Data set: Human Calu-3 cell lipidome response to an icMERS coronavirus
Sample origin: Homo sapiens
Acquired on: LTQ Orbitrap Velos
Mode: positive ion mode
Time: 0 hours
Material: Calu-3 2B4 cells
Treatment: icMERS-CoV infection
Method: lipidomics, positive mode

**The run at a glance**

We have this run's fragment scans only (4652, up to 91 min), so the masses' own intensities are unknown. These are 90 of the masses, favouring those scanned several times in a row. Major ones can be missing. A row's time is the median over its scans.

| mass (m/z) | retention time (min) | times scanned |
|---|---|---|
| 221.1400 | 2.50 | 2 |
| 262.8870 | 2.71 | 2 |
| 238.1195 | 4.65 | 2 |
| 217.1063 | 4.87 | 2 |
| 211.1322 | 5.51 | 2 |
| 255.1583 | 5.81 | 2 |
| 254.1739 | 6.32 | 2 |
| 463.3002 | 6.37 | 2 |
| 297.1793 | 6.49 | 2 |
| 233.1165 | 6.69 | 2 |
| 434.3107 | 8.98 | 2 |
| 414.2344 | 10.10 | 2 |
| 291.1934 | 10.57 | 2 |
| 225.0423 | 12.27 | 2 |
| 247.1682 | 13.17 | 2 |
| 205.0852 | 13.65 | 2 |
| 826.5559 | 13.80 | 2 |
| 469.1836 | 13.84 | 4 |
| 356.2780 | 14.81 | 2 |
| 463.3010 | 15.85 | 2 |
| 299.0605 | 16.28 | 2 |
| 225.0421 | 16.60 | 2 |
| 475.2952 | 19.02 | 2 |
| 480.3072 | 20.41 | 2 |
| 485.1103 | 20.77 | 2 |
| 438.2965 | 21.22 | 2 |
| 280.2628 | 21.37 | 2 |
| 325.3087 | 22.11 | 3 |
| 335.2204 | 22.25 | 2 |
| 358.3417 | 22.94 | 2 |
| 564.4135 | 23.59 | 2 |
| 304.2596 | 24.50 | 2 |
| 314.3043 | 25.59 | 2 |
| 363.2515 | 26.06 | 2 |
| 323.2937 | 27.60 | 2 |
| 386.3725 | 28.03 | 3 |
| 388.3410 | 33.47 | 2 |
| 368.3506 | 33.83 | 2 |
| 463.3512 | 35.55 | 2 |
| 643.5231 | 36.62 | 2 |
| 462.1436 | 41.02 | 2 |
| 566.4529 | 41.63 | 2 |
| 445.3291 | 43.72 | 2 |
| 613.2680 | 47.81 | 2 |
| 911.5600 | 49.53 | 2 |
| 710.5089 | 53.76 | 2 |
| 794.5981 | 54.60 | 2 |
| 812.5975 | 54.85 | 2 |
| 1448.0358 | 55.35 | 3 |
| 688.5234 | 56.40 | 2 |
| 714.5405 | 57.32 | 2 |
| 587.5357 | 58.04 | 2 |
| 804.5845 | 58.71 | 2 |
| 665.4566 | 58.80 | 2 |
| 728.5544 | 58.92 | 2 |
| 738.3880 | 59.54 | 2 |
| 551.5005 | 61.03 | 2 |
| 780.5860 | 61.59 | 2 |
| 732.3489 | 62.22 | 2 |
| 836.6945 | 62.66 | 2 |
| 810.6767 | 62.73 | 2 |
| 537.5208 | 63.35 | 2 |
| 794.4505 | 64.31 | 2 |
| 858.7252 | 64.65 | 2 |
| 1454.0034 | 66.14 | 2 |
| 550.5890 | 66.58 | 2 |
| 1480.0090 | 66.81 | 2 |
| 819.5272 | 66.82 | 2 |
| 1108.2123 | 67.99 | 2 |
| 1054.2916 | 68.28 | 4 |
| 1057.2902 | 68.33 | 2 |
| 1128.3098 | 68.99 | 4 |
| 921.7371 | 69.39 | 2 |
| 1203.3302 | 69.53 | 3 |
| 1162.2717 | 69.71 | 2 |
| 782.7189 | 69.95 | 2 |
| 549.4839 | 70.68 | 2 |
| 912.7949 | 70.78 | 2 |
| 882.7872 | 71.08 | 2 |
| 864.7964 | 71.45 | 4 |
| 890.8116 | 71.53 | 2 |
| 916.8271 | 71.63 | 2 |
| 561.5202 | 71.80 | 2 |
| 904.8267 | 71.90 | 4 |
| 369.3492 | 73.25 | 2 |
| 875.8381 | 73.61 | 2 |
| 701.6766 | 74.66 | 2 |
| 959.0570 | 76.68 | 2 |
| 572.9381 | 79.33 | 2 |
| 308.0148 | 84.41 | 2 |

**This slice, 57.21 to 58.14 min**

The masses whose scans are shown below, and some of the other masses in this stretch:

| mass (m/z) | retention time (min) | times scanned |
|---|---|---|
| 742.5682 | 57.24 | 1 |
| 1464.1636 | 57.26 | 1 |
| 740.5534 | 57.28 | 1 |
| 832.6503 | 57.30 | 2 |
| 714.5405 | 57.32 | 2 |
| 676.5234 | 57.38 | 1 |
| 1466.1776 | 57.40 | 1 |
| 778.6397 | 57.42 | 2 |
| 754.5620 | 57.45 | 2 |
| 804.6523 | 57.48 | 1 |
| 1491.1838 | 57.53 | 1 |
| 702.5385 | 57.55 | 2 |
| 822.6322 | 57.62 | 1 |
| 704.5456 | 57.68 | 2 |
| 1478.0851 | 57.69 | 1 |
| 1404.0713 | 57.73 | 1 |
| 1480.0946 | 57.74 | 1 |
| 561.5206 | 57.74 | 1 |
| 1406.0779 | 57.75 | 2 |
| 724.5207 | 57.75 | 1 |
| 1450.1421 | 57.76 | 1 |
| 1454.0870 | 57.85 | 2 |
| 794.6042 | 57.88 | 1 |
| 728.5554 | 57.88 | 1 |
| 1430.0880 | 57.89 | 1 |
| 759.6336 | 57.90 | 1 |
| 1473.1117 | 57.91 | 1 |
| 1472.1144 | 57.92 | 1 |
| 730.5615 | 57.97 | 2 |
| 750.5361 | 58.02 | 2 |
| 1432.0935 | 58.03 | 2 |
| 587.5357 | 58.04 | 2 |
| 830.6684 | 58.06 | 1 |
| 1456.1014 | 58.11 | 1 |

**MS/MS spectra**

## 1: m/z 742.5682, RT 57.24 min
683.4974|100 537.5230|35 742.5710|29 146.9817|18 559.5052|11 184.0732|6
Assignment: Tentative composition C40H82NNaO7P+. Class: Glycerophospholipids. This scan alone may not settle the call.
Peaks:
  146.9817 = C2H5NaO4P+
  537.5230 = C35H69O3+
  683.4974 = C37H73NaO7P+ loss of C3H9N
  742.5710 = precursor

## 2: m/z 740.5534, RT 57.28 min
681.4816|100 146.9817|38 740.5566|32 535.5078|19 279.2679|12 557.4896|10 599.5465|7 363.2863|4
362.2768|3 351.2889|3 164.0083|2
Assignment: Likely formula C40H80NO7P ([M+Na]+, ion C40H80NNaO7P+).
Peaks:
  146.9817 = C2H5NaO4P+
  279.2679 = C19H35O+
  681.4816 = C37H71NaO7P+ loss of C3H9N
  740.5566 = precursor

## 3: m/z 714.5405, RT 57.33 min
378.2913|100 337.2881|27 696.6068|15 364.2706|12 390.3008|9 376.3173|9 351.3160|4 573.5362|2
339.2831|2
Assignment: Ion formula C40H77NO7P+; adduct and structure open. This scan alone may not settle the call.
Peaks:
  337.2881 = C25H37+
  390.3008 = C24H40NO3+

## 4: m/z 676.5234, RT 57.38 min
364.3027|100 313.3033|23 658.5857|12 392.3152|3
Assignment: Tentative composition C37H75NO7P+. This scan alone may not settle the call.

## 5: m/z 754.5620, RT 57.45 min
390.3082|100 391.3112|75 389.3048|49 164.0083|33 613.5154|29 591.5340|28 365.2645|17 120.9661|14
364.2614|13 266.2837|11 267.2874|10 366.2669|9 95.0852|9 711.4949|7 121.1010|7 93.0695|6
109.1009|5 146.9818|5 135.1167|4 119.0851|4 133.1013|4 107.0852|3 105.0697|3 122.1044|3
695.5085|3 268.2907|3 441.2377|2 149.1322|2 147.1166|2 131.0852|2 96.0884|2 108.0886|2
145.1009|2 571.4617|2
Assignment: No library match. No confident formula. Fragments with one fitting formula: 121.1010 C9H13+, 109.1009 C8H13+, 95.0852 C7H11+, 93.0695 C7H9+.

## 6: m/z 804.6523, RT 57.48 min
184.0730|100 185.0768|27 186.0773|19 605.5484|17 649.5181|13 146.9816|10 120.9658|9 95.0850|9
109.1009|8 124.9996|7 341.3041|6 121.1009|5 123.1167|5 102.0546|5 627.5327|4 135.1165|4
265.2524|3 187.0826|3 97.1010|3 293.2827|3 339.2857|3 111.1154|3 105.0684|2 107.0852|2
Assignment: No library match. No confident formula. Fragments with one fitting formula: 121.1009 C9H13+, 109.1009 C8H13+, 95.0850 C7H11+.

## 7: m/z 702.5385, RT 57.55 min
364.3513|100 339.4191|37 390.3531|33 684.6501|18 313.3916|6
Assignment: Ion formula C39H77NO7P+; adduct and structure open. This scan alone may not settle the call. Some main peaks are unassigned, so the spectrum may be mixed.

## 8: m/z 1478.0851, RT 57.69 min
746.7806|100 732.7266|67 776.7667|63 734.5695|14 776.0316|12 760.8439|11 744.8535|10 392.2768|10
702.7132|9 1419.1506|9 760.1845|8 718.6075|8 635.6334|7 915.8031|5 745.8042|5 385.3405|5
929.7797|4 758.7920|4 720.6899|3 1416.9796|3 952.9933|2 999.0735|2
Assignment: Tentative composition C82H156N2NaO14P2+. Another ion of the same compound would help confirm this. Some main peaks are unassigned, so the spectrum may be mixed.

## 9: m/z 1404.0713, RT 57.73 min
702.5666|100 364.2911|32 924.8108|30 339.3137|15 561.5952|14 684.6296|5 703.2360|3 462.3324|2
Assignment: Tentative composition C78H153N2O14P2+. Another ion of the same compound would help confirm this. Some main peaks are unassigned, so the spectrum may be mixed.

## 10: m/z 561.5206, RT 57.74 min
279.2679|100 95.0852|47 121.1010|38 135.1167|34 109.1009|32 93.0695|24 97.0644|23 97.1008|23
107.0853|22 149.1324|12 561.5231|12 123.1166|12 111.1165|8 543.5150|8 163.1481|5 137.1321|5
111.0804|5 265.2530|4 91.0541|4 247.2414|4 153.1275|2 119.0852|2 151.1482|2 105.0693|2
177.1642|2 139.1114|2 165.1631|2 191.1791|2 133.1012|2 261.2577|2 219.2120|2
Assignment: Likely formula C37H68O3 ([M+H]+, ion C37H69O3+).
Peaks:
  93.0695 = C7H9+
  95.0852 = C7H11+
  97.0644 = C6H9O+
  97.1008 = C7H13+
  107.0853 = C8H11+
  109.1009 = C8H13+
  111.0804 = C7H11O+
  111.1165 = C8H15+
  121.1010 = C9H13+
  123.1166 = C9H15+
  135.1167 = C10H15+
  137.1321 = C10H17+
  149.1324 = C11H17+
  163.1481 = C12H19+
  279.2679 = C19H35O+
  543.5150 = C37H67O2+ loss of H2O
  561.5231 = precursor

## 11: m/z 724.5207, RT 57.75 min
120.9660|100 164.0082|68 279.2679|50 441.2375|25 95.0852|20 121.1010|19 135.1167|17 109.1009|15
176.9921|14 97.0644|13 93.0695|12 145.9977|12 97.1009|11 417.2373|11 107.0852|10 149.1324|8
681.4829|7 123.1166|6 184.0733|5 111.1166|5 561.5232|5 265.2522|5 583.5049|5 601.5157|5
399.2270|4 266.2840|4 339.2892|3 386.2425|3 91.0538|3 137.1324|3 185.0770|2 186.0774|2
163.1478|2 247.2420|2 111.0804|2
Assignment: Ion formula C39H76NNaO7P+; adduct and structure open. Class: Glycerophospholipids.
Peaks:
  93.0695 = C7H9+
  95.0852 = C7H11+
  97.0644 = C6H9O+
  97.1009 = C7H13+
  107.0852 = C8H11+
  109.1009 = C8H13+
  111.1166 = C8H15+
  121.1010 = C9H13+
  123.1166 = C9H15+
  135.1167 = C10H15+
  145.9977 = C2H6NNaO3P+
  149.1324 = C11H17+
  164.0082 = C2H8NNaO4P+
  176.9921 = C3H7NaO5P+
  265.2522 = C18H33O+
  279.2679 = C19H35O+
  441.2375 = C21H39NaO6P+
  583.5049 = C37H68NaO3+
  601.5157 = C37H70NaO4+
  681.4829 = C37H71NaO7P+ loss of C2H5N

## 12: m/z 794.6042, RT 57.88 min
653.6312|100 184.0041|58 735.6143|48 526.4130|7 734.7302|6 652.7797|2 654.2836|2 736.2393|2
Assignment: Tentative composition C46H85NO7P+. This scan alone may not settle the call.

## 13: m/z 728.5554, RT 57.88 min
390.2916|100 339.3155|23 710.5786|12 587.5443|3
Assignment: A weak lead: PE 36:1, C41H80NO8P, [M+H-H2O]+. This scan alone may not settle the call.

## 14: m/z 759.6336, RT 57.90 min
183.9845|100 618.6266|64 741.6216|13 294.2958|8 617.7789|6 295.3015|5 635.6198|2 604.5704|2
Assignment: Tentative composition C43H88N2O6P+. Some main peaks are unassigned, so the spectrum may be mixed.

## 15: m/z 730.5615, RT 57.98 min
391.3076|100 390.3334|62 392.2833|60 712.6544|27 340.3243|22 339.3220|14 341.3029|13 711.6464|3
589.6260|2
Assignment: A weak lead: PE O-36:3, C41H78NO7P, [M+H]+. What was isolated is the M+2 isotope of that ion.

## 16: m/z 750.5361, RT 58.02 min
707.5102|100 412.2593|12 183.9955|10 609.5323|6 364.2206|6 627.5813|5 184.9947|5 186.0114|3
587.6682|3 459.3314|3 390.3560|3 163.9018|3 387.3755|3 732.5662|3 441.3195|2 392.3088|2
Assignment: Ion formula C41H78NNaO7P+; adduct and structure open. This scan alone may not settle the call. Some main peaks are unassigned, so the spectrum may be mixed.

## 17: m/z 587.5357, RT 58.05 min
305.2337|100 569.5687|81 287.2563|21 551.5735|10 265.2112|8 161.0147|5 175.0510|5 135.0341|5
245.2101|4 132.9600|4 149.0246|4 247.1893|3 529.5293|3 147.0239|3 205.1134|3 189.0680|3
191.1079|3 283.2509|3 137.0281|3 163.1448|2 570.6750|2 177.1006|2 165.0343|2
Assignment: Tentative composition C39H71O3+. This scan alone may not settle the call. Some main peaks are unassigned, so the spectrum may be mixed.

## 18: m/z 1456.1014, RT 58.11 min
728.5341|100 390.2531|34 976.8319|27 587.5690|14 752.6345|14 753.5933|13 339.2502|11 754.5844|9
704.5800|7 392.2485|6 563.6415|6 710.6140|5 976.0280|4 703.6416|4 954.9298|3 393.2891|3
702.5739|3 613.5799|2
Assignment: Tentative composition C82H157N2O14P2+. Another ion of the same compound would help confirm this. Some main peaks are unassigned, so the spectrum may be mixed.

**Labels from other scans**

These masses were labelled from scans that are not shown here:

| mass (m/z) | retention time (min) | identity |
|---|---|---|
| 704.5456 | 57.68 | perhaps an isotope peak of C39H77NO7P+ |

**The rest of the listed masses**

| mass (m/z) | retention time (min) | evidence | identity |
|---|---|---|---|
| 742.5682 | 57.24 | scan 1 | tentatively C40H82NNaO7P+ |
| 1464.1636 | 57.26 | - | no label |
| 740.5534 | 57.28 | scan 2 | probably C40H80NO7P [M+Na]+ |
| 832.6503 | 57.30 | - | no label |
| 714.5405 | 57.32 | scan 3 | probably C40H77NO7P+ |
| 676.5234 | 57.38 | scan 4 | tentatively C37H75NO7P+ |
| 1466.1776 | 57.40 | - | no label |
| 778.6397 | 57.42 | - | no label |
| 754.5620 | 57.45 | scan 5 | no label |
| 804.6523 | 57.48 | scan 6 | no label |
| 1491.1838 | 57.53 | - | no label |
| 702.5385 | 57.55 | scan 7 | probably C39H77NO7P+ (the spectrum may be mixed) |
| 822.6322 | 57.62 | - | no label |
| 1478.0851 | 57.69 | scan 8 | tentatively C82H156N2NaO14P2+ (the spectrum may be mixed) |
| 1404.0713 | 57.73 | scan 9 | tentatively C78H153N2O14P2+ (the spectrum may be mixed) |
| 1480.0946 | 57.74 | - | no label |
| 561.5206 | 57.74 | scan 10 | probably C37H68O3 [M+H]+ |
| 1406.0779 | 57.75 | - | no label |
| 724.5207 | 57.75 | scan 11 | C39H76NNaO7P+ |
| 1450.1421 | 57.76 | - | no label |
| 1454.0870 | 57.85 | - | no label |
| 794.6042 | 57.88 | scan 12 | tentatively C46H85NO7P+ |
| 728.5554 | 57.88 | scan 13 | tentatively PE 36:1, C41H80NO8P [M+H-H2O]+ |
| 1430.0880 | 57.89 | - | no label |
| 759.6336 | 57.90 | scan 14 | tentatively C43H88N2O6P+ (the spectrum may be mixed) |
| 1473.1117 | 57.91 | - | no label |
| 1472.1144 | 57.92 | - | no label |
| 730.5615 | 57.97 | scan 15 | perhaps an isotope peak of C41H79NO7P+ |
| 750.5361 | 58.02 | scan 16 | probably C41H78NNaO7P+ (the spectrum may be mixed) |
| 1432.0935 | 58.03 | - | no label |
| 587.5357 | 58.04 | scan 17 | tentatively C39H71O3+ (the spectrum may be mixed) |
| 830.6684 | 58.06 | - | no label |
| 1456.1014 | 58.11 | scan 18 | tentatively C82H157N2O14P2+ (the spectrum may be mixed) |